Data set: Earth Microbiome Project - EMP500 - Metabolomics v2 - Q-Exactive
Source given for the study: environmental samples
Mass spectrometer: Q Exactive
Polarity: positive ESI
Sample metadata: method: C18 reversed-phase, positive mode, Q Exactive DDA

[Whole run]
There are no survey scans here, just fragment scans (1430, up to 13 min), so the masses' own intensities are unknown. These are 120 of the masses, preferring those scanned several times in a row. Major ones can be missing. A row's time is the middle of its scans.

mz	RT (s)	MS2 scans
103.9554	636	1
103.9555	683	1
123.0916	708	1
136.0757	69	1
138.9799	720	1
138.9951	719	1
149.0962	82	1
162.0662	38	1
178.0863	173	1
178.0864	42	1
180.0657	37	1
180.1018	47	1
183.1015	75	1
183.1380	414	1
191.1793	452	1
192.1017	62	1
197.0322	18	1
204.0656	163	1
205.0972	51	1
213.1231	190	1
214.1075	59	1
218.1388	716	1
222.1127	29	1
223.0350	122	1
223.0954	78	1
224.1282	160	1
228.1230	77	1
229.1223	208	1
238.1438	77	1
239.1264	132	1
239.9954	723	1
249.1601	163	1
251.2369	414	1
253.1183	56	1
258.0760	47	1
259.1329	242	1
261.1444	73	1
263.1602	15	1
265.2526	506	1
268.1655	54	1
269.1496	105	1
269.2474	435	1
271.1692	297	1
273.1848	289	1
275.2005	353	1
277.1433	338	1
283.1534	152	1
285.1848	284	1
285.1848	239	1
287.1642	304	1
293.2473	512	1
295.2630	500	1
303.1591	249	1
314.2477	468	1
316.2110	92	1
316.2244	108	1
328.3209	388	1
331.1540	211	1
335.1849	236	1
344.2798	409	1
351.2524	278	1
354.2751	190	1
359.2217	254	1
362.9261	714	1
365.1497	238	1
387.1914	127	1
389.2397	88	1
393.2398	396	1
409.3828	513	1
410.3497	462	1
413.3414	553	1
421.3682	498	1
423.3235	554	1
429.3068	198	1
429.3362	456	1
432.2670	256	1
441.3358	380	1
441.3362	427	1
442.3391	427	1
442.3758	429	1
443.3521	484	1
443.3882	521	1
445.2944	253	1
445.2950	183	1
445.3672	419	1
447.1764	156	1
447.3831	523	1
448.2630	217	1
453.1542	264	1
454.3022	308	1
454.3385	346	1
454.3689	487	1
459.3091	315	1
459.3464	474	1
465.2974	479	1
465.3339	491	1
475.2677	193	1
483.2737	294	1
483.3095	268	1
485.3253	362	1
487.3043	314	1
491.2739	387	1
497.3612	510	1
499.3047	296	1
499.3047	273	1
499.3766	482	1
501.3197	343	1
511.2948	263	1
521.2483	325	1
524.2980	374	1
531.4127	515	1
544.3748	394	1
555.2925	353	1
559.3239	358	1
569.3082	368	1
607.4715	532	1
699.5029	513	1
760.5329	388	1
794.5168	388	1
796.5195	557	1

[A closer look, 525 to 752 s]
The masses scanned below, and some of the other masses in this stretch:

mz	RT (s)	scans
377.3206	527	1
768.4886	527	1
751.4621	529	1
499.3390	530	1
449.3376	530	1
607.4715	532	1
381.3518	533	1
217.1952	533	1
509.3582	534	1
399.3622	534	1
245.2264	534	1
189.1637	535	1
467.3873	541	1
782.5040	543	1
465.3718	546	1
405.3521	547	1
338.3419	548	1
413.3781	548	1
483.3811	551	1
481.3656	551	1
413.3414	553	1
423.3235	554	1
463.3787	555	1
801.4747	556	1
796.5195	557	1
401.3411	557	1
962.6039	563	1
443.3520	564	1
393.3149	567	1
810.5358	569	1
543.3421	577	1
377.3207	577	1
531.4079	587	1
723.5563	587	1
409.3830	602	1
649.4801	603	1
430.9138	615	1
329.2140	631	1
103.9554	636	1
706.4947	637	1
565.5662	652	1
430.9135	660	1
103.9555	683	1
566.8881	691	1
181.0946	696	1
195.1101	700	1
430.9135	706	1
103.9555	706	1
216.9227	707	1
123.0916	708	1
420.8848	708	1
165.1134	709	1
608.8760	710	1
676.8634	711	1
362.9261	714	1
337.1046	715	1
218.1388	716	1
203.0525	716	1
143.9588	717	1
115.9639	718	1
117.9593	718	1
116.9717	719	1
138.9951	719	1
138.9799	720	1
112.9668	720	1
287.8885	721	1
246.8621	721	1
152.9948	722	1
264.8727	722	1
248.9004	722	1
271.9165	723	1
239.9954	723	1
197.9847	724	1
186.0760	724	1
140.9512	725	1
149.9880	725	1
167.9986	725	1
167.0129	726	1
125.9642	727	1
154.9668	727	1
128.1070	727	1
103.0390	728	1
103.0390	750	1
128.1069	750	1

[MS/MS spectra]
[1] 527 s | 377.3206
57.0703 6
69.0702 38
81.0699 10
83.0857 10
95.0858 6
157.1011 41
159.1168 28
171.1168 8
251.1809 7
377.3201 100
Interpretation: Composition C28H41+; not identified further.
Structure candidates for C28H44O2 [M+H-2H2O]+, most likely first: 0.06 CC1=C(C=CC2=CCCC3(C)C2CCC3C(C)C=CC(C)C(C)C)CC(O)CC1O | 0.05 CC(C)C(C)C=CC(C)C1CCC2C3=C(CCC21C)C1(C)CCC(O)CC1(O)C=C3 (in silico) | 0.89 not listed

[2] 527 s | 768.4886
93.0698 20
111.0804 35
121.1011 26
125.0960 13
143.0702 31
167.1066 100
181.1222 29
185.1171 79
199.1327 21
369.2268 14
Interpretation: Putatively Monactin (C41H66O12, [M+NH4]+): CCC1CC2CCC(O2)C(C)C(=O)OC(C)CC2CCC(O2)C(C)C(=O)OC(C)CC2CCC(O2)C(C)C(=O)OC(C)CC2CCC(O2)C(C)C(=O)O1

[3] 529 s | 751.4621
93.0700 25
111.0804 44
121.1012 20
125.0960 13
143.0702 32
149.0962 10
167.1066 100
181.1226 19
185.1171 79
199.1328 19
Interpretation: Comes out with scan 2, and together they fit one molecule, C41H66O12, as [M+NH4]+ there and [M+H]+ here. C41H66O12, seen as [M+H]+. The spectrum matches Monactin, CCC1CC2CCC(O2)C(C)C(=O)OC(C)CC2CCC(O2)C(C)C(=O)OC(C)CC2CCC(O2)C(C)C(=O)OC(C)CC2CCC(O2)C(C)C(=O)O1 (MSI level 2). No standard was run, so an isomer is possible.

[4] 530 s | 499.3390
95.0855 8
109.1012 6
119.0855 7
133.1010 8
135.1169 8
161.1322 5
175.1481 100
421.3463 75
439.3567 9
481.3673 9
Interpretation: Tentative composition C29H48NaO5+. Another ion of the same compound would help confirm this.

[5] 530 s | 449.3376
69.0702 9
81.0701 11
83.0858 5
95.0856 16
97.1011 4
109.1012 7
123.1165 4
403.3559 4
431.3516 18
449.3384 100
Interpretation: Tentative composition C29H46NaO2+. Another ion of the same compound would help confirm this.

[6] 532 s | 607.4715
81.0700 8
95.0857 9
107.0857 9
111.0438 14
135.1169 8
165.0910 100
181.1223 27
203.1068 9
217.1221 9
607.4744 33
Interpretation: Assigned ions: 181.1223 C11H17O2+, 165.0910 C10H13O2+. Tentative composition C40H63O4+.

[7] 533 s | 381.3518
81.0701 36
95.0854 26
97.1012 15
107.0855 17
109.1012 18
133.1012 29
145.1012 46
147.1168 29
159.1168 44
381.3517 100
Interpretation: Ion C28H45+, likely [M+H-2H2O]+ of C28H48O2; structure open. Likely class: Steroids and steroid derivatives.

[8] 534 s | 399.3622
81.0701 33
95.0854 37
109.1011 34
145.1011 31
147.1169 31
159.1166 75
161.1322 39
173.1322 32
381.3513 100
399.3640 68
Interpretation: Appears at about the same time as scan 7, and the two masses fit one molecule, C28H48O2, as [M+H-2H2O]+ there and [M+H-H2O]+ here. The ion is then C28H47O+.
Structure candidates, most likely first: 0.09 ergosta-5,7-dien-3betabeta-ol, CC(C)C(C)CCC(C)C1CCC2C3=CC=C4CC(O)CCC4(C)C3CCC21C as [M+H]+ | 0.03 CC(C)C(C)CCC(C)C1CCC2C3C(O)C(O)C4CC(O)CCC4(C)C3CCC12C as [M+H-2H2O]+ (in silico) | 0.88 not listed

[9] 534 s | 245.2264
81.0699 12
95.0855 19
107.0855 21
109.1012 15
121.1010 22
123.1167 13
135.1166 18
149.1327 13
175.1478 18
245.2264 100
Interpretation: Composition C18H29+; not identified further.

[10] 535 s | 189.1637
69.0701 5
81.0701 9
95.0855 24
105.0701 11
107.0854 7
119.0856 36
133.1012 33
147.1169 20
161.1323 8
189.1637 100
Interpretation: Assigned product ions: 119.0856 C9H11+, 95.0855 C7H11+. Composition C14H21+; not identified further.

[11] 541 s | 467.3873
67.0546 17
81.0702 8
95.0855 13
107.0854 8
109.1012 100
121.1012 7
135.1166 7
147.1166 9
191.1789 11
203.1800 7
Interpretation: Composition C32H51O2+; not identified further. Likely class: Prenol lipids.

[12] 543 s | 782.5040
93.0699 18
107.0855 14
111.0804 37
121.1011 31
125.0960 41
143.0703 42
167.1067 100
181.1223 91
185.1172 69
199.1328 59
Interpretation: Assigned ions: 185.1172 C10H17O3+, 181.1223 C11H17O2+, 167.1067 C10H15O2+. [M+NH4]+ of Dinactin (C42H68O12); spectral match. CCC1CC2CCC(O2)C(C)C(=O)OC(C)CC2CCC(O2)C(C)C(=O)OC(CC)CC2CCC(O2)C(C)C(=O)OC(C)CC2CCC(O2)C(C)C(=O)O1

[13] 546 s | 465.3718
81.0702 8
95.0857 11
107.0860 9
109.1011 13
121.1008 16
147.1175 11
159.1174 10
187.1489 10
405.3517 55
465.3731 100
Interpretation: Composition C32H49O2+; not identified further.

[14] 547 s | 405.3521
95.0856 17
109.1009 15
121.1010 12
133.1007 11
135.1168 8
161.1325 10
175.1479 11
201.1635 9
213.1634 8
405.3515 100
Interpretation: Composition C30H45+; not identified further. May be an in-source fragment.

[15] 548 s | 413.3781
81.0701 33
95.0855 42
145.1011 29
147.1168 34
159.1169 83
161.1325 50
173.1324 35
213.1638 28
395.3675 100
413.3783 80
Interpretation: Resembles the [M+H-H2O]+ spectrum of 7alpha-Hydroxycholesterol (CC(C)CCCC(C)C1CCC2C3C(O)C=C4CC(O)CCC4(C)C3CCC12C, m/z 385.3465); the precursor differs by +C2H4. 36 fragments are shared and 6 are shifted. Ion formula C29H49O+.

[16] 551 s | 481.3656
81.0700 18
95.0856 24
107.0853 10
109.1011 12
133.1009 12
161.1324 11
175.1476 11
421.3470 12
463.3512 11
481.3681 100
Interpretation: Formula only (level 4): C32H48O3, [M+H]+.

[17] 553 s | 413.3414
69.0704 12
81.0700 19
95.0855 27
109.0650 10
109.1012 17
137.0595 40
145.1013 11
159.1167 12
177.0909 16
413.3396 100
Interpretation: Composition C28H45O2+; not identified further.

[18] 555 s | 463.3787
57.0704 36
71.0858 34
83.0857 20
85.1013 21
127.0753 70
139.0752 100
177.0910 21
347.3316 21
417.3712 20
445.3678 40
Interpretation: Fragments: 445.3678 C29H49O3+, 139.0752 C8H11O2+, 127.0753 C7H11O2+. Composition C29H51O4+; not identified further.

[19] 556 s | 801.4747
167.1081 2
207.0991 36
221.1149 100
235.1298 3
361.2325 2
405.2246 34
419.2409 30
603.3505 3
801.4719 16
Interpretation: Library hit: Trinactin; C43H70O12; [M+Na]+; C1C(CC)OC(=O)C(C)C2CCC(CC(CC)OC(=O)C(C)C3CCC(CC(C)OC(=O)C(C)C4CCC(CC(CC)OC(=O)C(C)C5CCC1O5)O4)O3)O2. Class: Phenylpropanoids and polyketides > Macrolides and analogues.

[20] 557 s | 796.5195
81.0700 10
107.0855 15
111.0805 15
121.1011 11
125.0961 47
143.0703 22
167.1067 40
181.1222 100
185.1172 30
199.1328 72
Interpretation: Comes out with scan 19, and together they fit one molecule, C43H70O12, as [M+Na]+ there and [M+NH4]+ here. Fragment formulas: 199.1328 C11H19O3+, 181.1222 C11H17O2+. [M+NH4]+, C43H70O12, CCC1CC2CCC(O2)C(C)C(=O)OC(CC)CC2CCC(O2)C(C)C(=O)OC(CC)CC2CCC(O2)C(C)C(=O)OC(C)CC2CCC(O2)C(C)C(=O)O1, Trinactin [level 2]. Compound class: Phenylpropanoids and polyketides > Macrolides and analogues.

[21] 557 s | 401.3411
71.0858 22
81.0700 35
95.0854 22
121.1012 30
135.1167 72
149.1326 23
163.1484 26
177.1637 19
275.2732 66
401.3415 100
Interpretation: Composition C27H45O2+; not identified further.

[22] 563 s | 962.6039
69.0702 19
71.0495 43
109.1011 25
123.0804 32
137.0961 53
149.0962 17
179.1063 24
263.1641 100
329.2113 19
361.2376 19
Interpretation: Ion C49H88NO17+, likely [M+NH4]+ of C49H84O17; structure open. Likely class: Organooxygen compounds.
Structure candidates for C49H84O17 [M+NH4]+, most likely first: 0.19 Martinomycin, COC1CCC(OC2C(C)C(C3CCC(C4CCC(C5(C)OC6(OC(CC7OC(O)(C(C)C(=O)O)C(C)C(OC)C7(C)OC)CC(OC)C6C)C(C)C5OC)O4)O3)OC(C)(O)C2C)OC1C | 0.15 COC1CCC(OC2(C)C(CC3CC(OC)C(C)C4(O3)OC(C)(C3CCC(C5CCC(C6OC(C)(O)C(C)C(OC)C6C)O5)O3)C(OC)C4C)OC(O)(C(C)C(=O)O)C(C)C2OC)OC1C | 0.13 COC1CCC(OC2C(C)C(O)(C(C)C(=O)O)OC(CC3CC(OC)C(C)C4(O3)OC(C)(C3CCC(C5CCC(C6OC(C)(O)C(C)C(OC)C6C)O5)O3)C(OC)C4C)C2(C)OC)OC1C | 0.12 COC1CCC(OC2CC(O)(CC(C)C(=O)O)OC(CC3CC(OC)C(C)C4(O3)OC(C)(C3CCC(C5CCC(C6OC(C)(O)C(C)C(OC)C6C)O5)O3)C(OC)C4C)C2(C)OC)OC1C | 0.11 COC1CCC(OC2C(C)C(C3CCC(C4CCC(C5(C)OC6(OC(CC7OC(O)(C(O)C(=O)O)C(C)C(OC)C7(C)OC)CC(OC)C6C)C(C)C5OC)O4)O3)OC(C)(O)C2C)CC1C | 0.30 not listed

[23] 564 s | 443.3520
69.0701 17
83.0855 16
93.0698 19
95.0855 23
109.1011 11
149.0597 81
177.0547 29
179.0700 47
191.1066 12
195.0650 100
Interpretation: Tentative composition C29H47O3+. Another ion of the same compound would help confirm this.

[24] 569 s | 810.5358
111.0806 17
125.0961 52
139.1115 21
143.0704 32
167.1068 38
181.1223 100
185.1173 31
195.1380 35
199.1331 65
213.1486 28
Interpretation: Tentatively CCC1CC2CCC(O2)C(C)C(=O)OC(C)CC2CCC(O2)C(C)C(=O)OC(C(C)C)CC2CCC(O2)C(C)C(=O)OC(CC)CC2CCC(O2)C(C)C(=O)O1 or a related isomer (C44H72O12, [M+NH4]+). Likely class: Carboxylic acids and derivatives.
Structure candidates for C44H72O12 [M+NH4]+, most likely first: 0.13 CCC1CC2CCC(O2)C(C)C(=O)OC(C)CC2CCC(O2)C(C)C(=O)OC(C(C)C)CC2CCC(O2)C(C)C(=O)OC(CC)CC2CCC(O2)C(C)C(=O)O1 | 0.13 CCC1CC2CCC(O2)C(C)C(=O)OC(C(C)C)CC2CCC(O2)C(C)C(=O)OC(CC)CC2CCC(O2)C(C)C(=O)OC(C)CC2CCC(O2)C(C)C(=O)O1 | 0.06 Tetranactin, CCC1CC2CCC(O2)C(C)C(=O)OC(CC)CC2CCC(O2)C(C)C(=O)OC(CC)CC2CCC(O2)C(C)C(=O)OC(CC)CC2CCC(O2)C(C)C(=O)O1 | 0.68 not listed

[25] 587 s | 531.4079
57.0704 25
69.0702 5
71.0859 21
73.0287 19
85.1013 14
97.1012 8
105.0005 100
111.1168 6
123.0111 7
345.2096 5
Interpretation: Fragments: 123.0111 C3H7O3S+, 105.0005 C3H5O2S+, 97.1012 C7H13+, 85.1013 C6H13+, 73.0287 C3H5O2+, 71.0859 C5H11+. [M+H]+ of C30H58O5S; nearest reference CCCCCCCCCCCCOC(=O)CCSCCC(=O)OCCCCCCC(O)CCCCC, or a close isomer. The spectrum does not place double bonds or branches. Belongs to Organic acids and derivatives / Carboxylic acids and derivatives.

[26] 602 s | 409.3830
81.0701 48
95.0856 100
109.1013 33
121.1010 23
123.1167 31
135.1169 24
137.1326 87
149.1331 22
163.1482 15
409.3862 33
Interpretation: Assigned product ions: 163.1482 C12H19+, 149.1331 C11H17+, 137.1326 C10H17+, 109.1013 C8H13+, 95.0856 C7H11+, 81.0701 C6H9+. Composition C30H49+; not identified further.

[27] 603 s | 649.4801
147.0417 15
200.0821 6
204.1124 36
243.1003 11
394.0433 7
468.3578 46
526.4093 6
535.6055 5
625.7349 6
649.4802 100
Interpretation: Tentative composition C40H66NaO5+.

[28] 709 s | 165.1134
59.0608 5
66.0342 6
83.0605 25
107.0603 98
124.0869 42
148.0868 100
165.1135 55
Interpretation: Composition C8H13N4+; not identified further.

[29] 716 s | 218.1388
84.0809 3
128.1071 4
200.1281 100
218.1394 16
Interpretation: Composition C10H20NO4+; not identified further.

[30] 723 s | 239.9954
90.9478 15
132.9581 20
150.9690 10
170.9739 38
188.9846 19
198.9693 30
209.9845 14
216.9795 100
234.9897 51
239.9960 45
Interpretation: Likely inorganic or metal-containing ion.

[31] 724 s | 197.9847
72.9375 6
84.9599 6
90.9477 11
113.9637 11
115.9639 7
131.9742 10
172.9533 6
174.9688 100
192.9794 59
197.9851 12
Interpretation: Likely inorganic or metal-containing ion.

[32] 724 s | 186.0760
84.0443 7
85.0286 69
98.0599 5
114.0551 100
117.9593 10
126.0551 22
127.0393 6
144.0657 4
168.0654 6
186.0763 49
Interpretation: Composition C8H12NO4+; not identified further.

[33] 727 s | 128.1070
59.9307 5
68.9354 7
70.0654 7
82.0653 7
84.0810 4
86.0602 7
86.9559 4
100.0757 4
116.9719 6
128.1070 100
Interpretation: Mass differences fit C2H4 to 100.0757, C3H6 to 86.0602, C2H6O to 82.0653. Composition C7H14NO+; not identified further.

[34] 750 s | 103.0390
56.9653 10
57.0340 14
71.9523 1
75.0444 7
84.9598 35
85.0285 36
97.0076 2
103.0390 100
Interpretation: Ion C4H7O3+, likely [M+H]+ of C4H6O3; structure open.
Structure candidates for C4H6O3 [M+H]+, most likely first: 0.08 Acetoacetic acid, CC(=O)CC(=O)O | 0.06 O=C1CC(O)CO1 | 0.05 3,4-dihydroxybut-3-en-2-one, CC(=O)C(O)=CO | 0.81 not listed

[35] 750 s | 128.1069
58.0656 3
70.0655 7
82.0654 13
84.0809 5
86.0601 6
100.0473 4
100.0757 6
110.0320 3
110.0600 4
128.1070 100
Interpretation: Composition C7H14NO+; not identified further.

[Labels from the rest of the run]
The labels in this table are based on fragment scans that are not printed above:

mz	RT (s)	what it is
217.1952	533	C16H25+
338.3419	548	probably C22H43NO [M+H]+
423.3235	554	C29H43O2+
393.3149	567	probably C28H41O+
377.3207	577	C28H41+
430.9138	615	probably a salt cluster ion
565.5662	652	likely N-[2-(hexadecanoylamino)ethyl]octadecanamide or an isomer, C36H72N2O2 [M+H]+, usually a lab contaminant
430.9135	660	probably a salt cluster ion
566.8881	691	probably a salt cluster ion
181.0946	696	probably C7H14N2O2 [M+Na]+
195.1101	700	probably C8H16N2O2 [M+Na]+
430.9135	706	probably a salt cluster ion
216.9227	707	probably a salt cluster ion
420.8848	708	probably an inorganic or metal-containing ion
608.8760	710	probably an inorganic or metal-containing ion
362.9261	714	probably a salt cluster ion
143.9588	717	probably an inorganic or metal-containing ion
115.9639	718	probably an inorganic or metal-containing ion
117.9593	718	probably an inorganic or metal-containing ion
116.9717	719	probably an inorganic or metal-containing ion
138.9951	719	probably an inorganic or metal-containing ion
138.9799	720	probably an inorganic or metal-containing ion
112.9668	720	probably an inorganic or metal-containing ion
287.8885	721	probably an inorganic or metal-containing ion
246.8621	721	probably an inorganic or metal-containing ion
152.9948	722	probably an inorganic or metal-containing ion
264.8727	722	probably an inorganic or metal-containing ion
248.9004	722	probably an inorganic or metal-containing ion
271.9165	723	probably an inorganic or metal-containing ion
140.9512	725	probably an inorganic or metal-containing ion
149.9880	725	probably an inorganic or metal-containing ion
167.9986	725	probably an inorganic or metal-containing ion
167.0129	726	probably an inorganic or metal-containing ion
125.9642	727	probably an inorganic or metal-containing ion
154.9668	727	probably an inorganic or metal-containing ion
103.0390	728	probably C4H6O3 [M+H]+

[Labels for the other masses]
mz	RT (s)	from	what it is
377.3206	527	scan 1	C28H41+
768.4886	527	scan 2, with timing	probably [M+NH4]+ of the molecule that gives 751.4621 (putatively Monactin)
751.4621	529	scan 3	putatively Monactin, C41H66O12 [M+H]+
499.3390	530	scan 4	tentatively C29H48NaO5+
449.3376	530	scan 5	tentatively C29H46NaO2+
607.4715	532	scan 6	tentatively C40H63O4+
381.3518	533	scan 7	probably C28H48O2 [M+H-2H2O]+
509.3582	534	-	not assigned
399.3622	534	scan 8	C28H47O+
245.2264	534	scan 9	C18H29+
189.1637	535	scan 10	C14H21+
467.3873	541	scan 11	C32H51O2+
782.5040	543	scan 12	putatively Dinactin, C42H68O12 [M+NH4]+
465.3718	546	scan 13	C32H49O2+
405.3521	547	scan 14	probably C30H45+
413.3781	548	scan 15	C29H49O+
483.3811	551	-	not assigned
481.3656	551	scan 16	probably C32H48O3 [M+H]+
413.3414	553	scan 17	C28H45O2+
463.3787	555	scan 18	C29H51O4+
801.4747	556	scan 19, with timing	probably [M+Na]+ of the molecule that gives 796.5195 (putatively Trinactin)
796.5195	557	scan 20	putatively Trinactin, C43H70O12 [M+NH4]+
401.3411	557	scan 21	C27H45O2+
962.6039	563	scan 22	probably C49H84O17 [M+NH4]+
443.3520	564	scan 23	tentatively C29H47O3+
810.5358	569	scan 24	tentatively CCC1CC2CCC(O2)C(C)C(=O)OC(C)CC2CCC(O2)C(C)C(=O)OC(C(C)C)CC2CCC(O2)C(C)C(=O)OC(CC)CC2CCC(O2)C(C)C(=O)O1 or an isomer, C44H72O12 [M+NH4]+
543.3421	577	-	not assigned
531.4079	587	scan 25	tentatively CCCCCCCCCCCCOC(=O)CCSCCC(=O)OCCCCCCC(O)CCCCC or an isomer, C30H58O5S [M+H]+, usually a lab contaminant
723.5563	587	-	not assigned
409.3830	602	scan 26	C30H49+
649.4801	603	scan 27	tentatively C40H66NaO5+
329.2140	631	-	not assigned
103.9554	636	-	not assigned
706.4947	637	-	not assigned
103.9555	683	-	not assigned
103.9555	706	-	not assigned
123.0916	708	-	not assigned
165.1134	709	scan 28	C8H13N4+
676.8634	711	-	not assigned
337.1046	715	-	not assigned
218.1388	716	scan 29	C10H20NO4+
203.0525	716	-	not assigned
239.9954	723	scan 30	probably an inorganic or metal-containing ion
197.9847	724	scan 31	probably an inorganic or metal-containing ion
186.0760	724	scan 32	C8H12NO4+
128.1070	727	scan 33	probably C7H14NO+
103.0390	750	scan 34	probably C4H6O3 [M+H]+
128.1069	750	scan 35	C7H14NO+

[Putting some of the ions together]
- At 529 s, 2 masses probably come from one molecule, putatively Monactin (C41H66O12): 751.4621 [M+H]+ and 768.4886 [M+NH4]+.
- At 557 s, 2 masses probably come from one molecule, putatively Trinactin (C43H70O12): 796.5195 [M+NH4]+ and 801.4747 [M+Na]+.